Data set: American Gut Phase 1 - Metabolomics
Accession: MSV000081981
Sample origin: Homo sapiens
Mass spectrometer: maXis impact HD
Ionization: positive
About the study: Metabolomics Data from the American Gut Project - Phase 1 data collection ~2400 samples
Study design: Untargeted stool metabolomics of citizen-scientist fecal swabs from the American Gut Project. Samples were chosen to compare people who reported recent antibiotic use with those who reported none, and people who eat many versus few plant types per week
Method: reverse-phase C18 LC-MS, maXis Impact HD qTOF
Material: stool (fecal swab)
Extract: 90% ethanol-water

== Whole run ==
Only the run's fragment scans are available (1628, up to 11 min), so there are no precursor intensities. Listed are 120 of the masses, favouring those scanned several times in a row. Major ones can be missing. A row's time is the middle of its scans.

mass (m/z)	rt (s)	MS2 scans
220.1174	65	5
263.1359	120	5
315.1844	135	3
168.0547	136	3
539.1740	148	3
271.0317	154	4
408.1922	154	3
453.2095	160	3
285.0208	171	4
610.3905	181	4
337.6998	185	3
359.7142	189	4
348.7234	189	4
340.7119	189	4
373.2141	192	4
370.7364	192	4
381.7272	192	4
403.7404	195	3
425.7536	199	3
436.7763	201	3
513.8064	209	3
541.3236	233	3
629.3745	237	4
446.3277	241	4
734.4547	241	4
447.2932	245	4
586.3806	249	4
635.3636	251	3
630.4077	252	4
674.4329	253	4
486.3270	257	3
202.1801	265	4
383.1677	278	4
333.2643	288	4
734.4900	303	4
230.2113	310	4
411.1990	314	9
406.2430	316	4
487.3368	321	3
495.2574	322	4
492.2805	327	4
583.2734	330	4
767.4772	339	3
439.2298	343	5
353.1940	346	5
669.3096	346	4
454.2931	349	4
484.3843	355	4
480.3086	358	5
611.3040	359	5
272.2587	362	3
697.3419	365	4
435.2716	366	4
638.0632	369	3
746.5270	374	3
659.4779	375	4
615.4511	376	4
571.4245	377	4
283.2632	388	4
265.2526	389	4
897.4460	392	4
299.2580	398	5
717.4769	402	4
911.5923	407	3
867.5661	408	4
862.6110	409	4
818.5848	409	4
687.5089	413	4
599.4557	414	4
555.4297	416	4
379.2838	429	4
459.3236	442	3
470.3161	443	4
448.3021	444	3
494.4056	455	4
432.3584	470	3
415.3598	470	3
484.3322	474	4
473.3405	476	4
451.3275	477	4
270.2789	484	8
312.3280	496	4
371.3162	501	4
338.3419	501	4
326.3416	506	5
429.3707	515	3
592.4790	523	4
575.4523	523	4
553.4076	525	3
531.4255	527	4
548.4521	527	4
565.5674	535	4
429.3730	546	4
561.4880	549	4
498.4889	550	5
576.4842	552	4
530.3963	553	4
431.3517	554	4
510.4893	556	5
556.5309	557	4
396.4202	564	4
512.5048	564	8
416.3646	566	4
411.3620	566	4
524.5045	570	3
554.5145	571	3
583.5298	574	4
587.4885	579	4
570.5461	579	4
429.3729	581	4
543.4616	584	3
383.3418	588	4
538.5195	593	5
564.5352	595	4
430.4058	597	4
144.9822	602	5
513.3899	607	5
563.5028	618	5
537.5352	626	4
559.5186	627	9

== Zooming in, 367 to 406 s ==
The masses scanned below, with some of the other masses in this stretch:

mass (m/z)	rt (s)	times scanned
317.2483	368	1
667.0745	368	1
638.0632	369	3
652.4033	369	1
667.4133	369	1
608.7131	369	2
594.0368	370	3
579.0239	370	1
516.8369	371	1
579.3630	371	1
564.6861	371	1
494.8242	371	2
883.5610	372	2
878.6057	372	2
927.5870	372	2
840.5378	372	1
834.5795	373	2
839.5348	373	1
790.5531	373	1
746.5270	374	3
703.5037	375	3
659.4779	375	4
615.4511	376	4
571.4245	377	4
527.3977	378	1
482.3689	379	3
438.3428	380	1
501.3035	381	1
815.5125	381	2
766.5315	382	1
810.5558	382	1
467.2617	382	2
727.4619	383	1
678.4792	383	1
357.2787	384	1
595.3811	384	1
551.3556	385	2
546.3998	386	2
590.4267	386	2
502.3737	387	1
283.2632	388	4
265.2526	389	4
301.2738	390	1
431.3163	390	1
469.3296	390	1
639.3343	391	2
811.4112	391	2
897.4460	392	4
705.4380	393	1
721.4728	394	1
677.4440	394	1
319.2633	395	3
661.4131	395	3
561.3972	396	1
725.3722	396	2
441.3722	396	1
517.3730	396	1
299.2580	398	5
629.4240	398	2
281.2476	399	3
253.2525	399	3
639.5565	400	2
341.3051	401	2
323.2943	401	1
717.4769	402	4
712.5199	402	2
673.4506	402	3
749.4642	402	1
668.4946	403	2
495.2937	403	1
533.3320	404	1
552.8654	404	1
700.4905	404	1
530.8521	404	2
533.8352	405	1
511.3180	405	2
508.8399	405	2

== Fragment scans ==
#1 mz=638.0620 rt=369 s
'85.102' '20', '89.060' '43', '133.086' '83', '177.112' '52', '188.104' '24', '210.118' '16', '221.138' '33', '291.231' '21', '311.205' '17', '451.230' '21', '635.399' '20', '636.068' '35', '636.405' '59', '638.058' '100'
By mass alone: 89.060 C4H9O2+. Possible markers: 89.060 (polyethylene glycol unit).

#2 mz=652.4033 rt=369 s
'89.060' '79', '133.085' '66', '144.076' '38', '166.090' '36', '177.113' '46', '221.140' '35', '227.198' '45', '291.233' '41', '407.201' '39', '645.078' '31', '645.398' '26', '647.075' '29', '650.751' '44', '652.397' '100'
By mass alone: 144.076 C5H10N3O2+, 89.060 C4H9O2+. Possible markers: 89.060 (polyethylene glycol unit).

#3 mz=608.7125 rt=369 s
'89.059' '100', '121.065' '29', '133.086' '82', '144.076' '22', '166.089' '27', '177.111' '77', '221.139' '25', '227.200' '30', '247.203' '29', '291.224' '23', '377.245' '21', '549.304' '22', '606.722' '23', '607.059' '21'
By mass alone: 144.076 C5H10N3O2+, 121.065 C8H9O+, 89.059 C4H9O2+. Possible markers: 89.059 (polyethylene glycol unit).

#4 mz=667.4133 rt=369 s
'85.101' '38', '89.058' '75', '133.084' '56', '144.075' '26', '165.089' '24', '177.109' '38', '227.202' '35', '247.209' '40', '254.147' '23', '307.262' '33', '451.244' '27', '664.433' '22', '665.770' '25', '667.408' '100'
By mass alone: 144.075 C5H10N3O2+, 85.101 C6H13+.

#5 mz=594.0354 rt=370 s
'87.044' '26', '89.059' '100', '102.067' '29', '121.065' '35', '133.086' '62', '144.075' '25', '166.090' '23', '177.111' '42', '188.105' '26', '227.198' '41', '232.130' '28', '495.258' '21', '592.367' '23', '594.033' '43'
By mass alone: 121.065 C8H9O+, 89.059 C4H9O2+, 87.044 C4H7O2+. Possible markers: 89.059 (polyethylene glycol unit).

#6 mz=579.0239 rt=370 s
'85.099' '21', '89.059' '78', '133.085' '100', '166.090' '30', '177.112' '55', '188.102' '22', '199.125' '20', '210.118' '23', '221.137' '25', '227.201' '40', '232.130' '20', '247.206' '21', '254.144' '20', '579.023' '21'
By mass alone: 89.059 C4H9O2+. Possible markers: 89.059 (polyethylene glycol unit).

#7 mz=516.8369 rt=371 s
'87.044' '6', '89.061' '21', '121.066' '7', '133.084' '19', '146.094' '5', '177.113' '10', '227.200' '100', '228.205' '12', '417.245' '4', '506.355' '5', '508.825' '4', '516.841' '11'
By mass alone: 89.061 C4H9O2+, 87.044 C4H7O2+. Possible markers: 89.061 (polyethylene glycol unit).

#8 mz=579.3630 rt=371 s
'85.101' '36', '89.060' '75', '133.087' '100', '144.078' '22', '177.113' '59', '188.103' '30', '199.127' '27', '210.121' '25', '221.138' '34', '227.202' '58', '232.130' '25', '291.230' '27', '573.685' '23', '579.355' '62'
By mass alone: 89.060 C4H9O2+, 85.101 C6H13+. Possible markers: 89.060 (polyethylene glycol unit).

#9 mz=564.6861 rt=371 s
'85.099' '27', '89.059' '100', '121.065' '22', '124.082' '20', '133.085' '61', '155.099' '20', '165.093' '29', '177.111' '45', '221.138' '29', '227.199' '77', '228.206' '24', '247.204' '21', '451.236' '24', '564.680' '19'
By mass alone: 89.059 C4H9O2+. Possible markers: 89.059 (polyethylene glycol unit).

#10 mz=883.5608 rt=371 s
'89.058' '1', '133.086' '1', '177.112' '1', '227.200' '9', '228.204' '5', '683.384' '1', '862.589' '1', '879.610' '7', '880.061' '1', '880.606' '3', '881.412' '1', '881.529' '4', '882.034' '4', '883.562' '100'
[M+Na]+ of C42H84O17; a weak lead is CCCCCCCCCCCC(=O)OCCOCCOCCOCCOCCOCCOCCOCCOCCOCCOCCOCCOCCOCCOCCO or something close to it.

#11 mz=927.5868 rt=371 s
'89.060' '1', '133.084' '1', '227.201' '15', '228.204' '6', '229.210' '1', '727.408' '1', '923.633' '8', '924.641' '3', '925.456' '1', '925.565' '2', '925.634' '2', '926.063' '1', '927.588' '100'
Tentative composition C44H88NaO18+. This scan alone may not settle the call.

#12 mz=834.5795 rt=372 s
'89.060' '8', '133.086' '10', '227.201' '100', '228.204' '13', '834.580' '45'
Fragment formulas: 227.201 C14H27O2+, 133.086 C6H13O3+, 89.060 C4H9O2+. Likely CCCCCCCCCCCC(=O)OCCOCCOCCOCCOCCOCCOCCOCCOCCOCCOCCOCCOCCOCCO or a close isomer (C40H80O16, [M+NH4]+). Estimated probability 0.76. Class: Fatty Acyls.

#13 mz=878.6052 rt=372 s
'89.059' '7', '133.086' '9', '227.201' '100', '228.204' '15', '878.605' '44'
Elutes with scan 10, and the two masses fit one molecule, C42H84O17, as [M+Na]+ there and [M+NH4]+ here. Assigned product ions: 227.201 C14H27O2+, 133.086 C6H13O3+, 89.059 C4H9O2+. Likely CCCCCCCCCCCC(=O)OCCOCCOCCOCCOCCOCCOCCOCCOCCOCCOCCOCCOCCOCCOCCO or a close isomer (C42H84O17, [M+NH4]+). Estimated probability 0.76. Class: Fatty Acyls.

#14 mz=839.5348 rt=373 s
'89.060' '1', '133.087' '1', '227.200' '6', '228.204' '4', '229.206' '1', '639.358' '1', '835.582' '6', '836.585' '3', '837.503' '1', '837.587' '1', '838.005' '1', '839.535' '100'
Elutes with scan 12, and the two masses fit one molecule, C40H80O16, as [M+NH4]+ there and [M+Na]+ here. Assigned product ions: 639.358 C28H56NaO14+, 227.200 C14H27O2+. [M+Na]+ of C40H80O16; a weak lead is CCCCCCCCCCCC(=O)OCCOCCOCCOCCOCCOCCOCCOCCOCCOCCOCCOCCOCCOCCO or something close to it.

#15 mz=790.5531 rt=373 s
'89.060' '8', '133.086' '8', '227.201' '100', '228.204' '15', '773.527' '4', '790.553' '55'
Assigned ions: 227.201 C14H27O2+, 133.086 C6H13O3+, 89.060 C4H9O2+. Likely CCCCCCCCCCCC(=O)OCCOCCOCCOCCOCCOCCOCCOCCOCCOCCOCCOCCOCCO or a close isomer (C38H76O15, [M+NH4]+). Estimated probability 0.74. Class: Fatty Acyls.

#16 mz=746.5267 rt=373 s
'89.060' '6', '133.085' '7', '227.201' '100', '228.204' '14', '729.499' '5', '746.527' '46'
Fragments: 729.499 C36H73O14+, 227.201 C14H27O2+, 133.085 C6H13O3+, 89.060 C4H9O2+. Likely CCCCCCCCCCCC(=O)OCCOCCOCCOCCOCCOCCOCCOCCOCCOCCOCCOCCO or a close isomer (C36H72O14, [M+NH4]+). Estimated probability 0.72. Class: Fatty Acyls.

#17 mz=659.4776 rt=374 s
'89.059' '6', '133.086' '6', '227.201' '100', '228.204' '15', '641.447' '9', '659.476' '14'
By mass alone: 133.086 C6H13O3+, 89.059 C4H9O2+.

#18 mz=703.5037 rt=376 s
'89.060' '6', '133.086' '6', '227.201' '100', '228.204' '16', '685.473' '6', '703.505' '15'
Tentative composition C34H72NO13+. What was isolated is the M+1 isotope of that ion. Estimated probability 0.65.

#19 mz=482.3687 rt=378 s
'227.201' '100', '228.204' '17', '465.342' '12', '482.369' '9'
Precursor loses NH3 to 465.342. Peaks explained: 465.342 C24H49O8+, 227.201 C14H27O2+. Likely CCCCCCCCCCCC(=O)OCCOCCOCCOCCOCCOCCO or a close isomer (C24H48O8, [M+NH4]+). Estimated probability 0.77. Class: Fatty Acyls.

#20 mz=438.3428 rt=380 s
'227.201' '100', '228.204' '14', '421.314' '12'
Precursor loses NH3 to 421.314. Likely CCCCCCCCCCCC(=O)OCCOCCOCCOCCOCCO or a close isomer (C22H44O7, [M+NH4]+). Estimated probability 0.75.

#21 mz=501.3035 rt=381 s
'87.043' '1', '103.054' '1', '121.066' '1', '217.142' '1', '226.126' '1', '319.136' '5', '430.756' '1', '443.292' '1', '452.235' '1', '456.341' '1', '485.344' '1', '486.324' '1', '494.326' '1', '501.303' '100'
Tentative composition C24H46NaO9+. This scan alone may not settle the call.

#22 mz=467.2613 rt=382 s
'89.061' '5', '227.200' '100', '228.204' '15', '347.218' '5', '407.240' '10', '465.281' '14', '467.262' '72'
Precursor loses C2H4O2 to 407.240. Tentative composition C23H40NaO8+. This scan alone may not settle the call. Estimated probability 0.84.

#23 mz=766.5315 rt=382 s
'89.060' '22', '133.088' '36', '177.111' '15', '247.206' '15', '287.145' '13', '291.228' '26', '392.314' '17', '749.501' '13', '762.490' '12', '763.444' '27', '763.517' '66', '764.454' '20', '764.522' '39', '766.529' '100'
Precursor loses NH3 to 749.501. Fragments: 392.314 C24H42NO3+, 177.111 C8H17O4+, 89.060 C4H9O2+. Tentative composition C39H76NO13+.

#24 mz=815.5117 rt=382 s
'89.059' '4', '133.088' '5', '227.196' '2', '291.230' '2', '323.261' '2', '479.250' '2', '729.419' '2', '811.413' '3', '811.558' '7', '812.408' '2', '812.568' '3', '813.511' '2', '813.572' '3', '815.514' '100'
Tentative composition C41H76NaO14+. This ion alone may not settle the call.

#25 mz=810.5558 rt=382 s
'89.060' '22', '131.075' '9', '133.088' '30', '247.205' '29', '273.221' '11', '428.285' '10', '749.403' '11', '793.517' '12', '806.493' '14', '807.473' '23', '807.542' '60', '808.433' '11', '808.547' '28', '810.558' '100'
Tentative composition C41H80NO14+. This scan alone may not settle the call.

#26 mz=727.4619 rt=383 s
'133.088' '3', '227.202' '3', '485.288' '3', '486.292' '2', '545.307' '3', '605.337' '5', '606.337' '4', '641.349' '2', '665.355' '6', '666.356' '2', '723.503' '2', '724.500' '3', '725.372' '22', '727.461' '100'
Tentative composition C37H68NaO12+. This ion alone may not settle the call.

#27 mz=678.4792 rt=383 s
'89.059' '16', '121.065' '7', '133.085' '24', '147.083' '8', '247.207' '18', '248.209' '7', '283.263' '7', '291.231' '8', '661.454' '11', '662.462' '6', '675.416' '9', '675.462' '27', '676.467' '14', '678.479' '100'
Precursor loses NH3 to 661.454. Peaks explained: 133.085 C6H13O3+, 89.059 C4H9O2+. Ion C35H68NO11+, likely [M+NH4]+ of C35H64O11; structure open.

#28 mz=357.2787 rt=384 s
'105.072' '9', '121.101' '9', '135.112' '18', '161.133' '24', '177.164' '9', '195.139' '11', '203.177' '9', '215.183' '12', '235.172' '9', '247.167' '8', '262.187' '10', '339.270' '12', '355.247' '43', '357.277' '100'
Assigned ions: 339.270 C24H35O+, 161.133 C12H17+. Ion formula C24H37O2+; adduct and structure open.

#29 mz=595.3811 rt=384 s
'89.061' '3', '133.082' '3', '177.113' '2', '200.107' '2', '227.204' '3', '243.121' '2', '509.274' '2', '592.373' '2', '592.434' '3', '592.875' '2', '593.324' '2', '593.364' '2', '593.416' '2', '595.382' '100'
Tentative composition C31H56NaO9+. This scan alone may not settle the call.

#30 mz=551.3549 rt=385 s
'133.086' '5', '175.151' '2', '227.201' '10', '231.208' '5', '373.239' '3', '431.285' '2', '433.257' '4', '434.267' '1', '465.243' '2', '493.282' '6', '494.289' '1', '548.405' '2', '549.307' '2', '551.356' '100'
Tentative composition C31H51O8+. This scan alone may not settle the call. Estimated probability 0.76.

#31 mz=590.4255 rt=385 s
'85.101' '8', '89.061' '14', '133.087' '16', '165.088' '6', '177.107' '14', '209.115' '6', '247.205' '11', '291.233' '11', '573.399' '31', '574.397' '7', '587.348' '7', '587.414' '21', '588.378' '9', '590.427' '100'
Precursor loses NH3 to 573.399. Peaks explained: 573.399 C31H57O9+, 247.205 C17H27O+. Ion formula C31H60NO9+; adduct and structure open.

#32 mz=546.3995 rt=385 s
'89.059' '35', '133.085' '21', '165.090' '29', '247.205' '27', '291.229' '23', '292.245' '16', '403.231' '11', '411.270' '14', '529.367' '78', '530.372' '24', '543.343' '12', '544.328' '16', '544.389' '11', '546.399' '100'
Assigned product ions: 403.231 C20H35O8+, 247.205 C17H27O+, 165.090 C10H13O2+. Ion C29H56NO8+, likely [M+NH4]+ of C29H52O8; structure open.

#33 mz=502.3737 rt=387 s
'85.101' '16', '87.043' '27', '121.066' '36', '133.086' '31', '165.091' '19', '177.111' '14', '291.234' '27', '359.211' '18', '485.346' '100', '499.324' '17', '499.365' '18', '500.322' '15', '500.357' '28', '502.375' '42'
Precursor loses NH3 to 485.346. Fragments: 485.346 C27H49O7+, 121.066 C8H9O+, 87.043 C4H7O2+. Tentative composition C27H52NO7+. Estimated probability 0.83.
Structure candidates for C27H48O7 [M+NH4]+, most likely first: 0.38 CCCCCCCCCc1ccc(OCCOCCOCCOCCOCCOCCO)cc1; 0.09 CCCCCCCCCc1ccccc1OCCOCCOCCOCCOCCOCCO; 0.06 CCCCCCCCCOCCOCCOCCOCCOCCOCCOc1ccccc1; 0.47 something else

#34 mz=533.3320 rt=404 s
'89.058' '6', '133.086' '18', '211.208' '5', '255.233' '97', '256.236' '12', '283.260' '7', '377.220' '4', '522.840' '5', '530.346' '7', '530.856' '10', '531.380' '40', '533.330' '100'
Tentative composition C27H49O10+. This spectrum alone may not be enough to confirm it. Estimated probability 0.66.

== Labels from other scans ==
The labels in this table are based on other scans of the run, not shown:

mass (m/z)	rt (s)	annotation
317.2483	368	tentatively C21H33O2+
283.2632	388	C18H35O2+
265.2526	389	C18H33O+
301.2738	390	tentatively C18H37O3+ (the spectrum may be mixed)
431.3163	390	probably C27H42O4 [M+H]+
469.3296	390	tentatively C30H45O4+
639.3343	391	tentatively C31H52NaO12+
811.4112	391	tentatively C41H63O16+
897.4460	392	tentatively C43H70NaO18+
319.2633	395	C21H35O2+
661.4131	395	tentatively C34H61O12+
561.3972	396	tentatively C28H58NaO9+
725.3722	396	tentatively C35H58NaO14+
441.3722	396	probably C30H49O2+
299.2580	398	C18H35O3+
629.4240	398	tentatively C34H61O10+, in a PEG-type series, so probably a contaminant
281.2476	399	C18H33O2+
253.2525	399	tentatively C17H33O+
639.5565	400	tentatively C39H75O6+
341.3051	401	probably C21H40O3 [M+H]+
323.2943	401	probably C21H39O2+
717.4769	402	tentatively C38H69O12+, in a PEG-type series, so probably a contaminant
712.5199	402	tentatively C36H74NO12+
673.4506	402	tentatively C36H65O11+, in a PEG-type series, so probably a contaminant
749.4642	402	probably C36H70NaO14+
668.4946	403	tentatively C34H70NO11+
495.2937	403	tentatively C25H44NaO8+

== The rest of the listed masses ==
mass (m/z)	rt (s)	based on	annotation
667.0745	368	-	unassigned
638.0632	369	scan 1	unassigned
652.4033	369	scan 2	unassigned
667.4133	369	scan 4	unassigned
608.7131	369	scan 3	unassigned
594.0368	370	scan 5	unassigned
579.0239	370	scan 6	unassigned
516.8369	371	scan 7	unassigned
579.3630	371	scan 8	unassigned
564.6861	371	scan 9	unassigned
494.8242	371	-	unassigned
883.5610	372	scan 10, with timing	probably [M+Na]+ of the molecule that gives 878.6057 (C42H84O17), usually a lab contaminant
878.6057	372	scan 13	likely CCCCCCCCCCCC(=O)OCCOCCOCCOCCOCCOCCOCCOCCOCCOCCOCCOCCOCCOCCOCCO or an isomer, C42H84O17 [M+NH4]+, usually a lab contaminant
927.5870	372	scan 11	tentatively C44H88NaO18+
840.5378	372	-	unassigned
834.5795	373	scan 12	likely CCCCCCCCCCCC(=O)OCCOCCOCCOCCOCCOCCOCCOCCOCCOCCOCCOCCOCCOCCO or an isomer, C40H80O16 [M+NH4]+, usually a lab contaminant
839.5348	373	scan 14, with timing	probably [M+Na]+ of the molecule that gives 834.5795 (C40H80O16), usually a lab contaminant
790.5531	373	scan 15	likely CCCCCCCCCCCC(=O)OCCOCCOCCOCCOCCOCCOCCOCCOCCOCCOCCOCCOCCO or an isomer, C38H76O15 [M+NH4]+, usually a lab contaminant
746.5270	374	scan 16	likely CCCCCCCCCCCC(=O)OCCOCCOCCOCCOCCOCCOCCOCCOCCOCCOCCOCCO or an isomer, C36H72O14 [M+NH4]+, usually a lab contaminant
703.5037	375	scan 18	perhaps an isotope peak of C34H72NO13+, in a PEG-type series, so probably a contaminant
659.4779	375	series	likely a PEG-type polymer or detergent, in a series with steps of C2H4O
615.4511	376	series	likely a PEG-type polymer or detergent, in a series with steps of C2H4O
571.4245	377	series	likely a PEG-type polymer or detergent, in a series with steps of C2H4O
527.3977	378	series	likely a PEG-type polymer or detergent, in a series with steps of C2H4O
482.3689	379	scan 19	likely CCCCCCCCCCCC(=O)OCCOCCOCCOCCOCCOCCO or an isomer, C24H48O8 [M+NH4]+, usually a lab contaminant
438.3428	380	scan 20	likely CCCCCCCCCCCC(=O)OCCOCCOCCOCCOCCO or an isomer, C22H44O7 [M+NH4]+, usually a lab contaminant
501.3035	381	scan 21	tentatively C24H46NaO9+
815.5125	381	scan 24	tentatively C41H76NaO14+
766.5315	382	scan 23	tentatively C39H76NO13+
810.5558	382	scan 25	tentatively C41H80NO14+
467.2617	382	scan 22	tentatively C23H40NaO8+
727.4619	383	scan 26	tentatively C37H68NaO12+
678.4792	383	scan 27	probably C35H64O11 [M+NH4]+
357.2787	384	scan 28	probably C24H37O2+
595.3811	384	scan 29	tentatively C31H56NaO9+
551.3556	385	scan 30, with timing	tentatively C31H51O8+, though it may just be [M+Na]+ of the molecule that gives 546.3998 (C29H52O8)
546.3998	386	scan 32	probably C29H52O8 [M+NH4]+
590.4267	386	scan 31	probably C31H60NO9+
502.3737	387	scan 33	tentatively C27H52NO7+
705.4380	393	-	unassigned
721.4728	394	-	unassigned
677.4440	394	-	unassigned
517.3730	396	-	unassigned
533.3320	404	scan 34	tentatively C27H49O10+
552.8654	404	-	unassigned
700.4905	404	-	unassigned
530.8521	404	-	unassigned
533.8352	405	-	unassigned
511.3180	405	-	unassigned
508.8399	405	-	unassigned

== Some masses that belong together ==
- At 372 s, 2 masses probably come from one molecule, likely CCCCCCCCCCCC(=O)OCCOCCOCCOCCOCCOCCOCCOCCOCCOCCOCCOCCOCCOCCOCCO or an isomer (C42H84O17), usually a lab contaminant: 878.6057 [M+NH4]+ and 883.5610 [M+Na]+.
- At 373 s, 2 masses probably come from one molecule, likely CCCCCCCCCCCC(=O)OCCOCCOCCOCCOCCOCCOCCOCCOCCOCCOCCOCCOCCOCCO or an isomer (C40H80O16), usually a lab contaminant: 834.5795 [M+NH4]+ and 839.5348 [M+Na]+.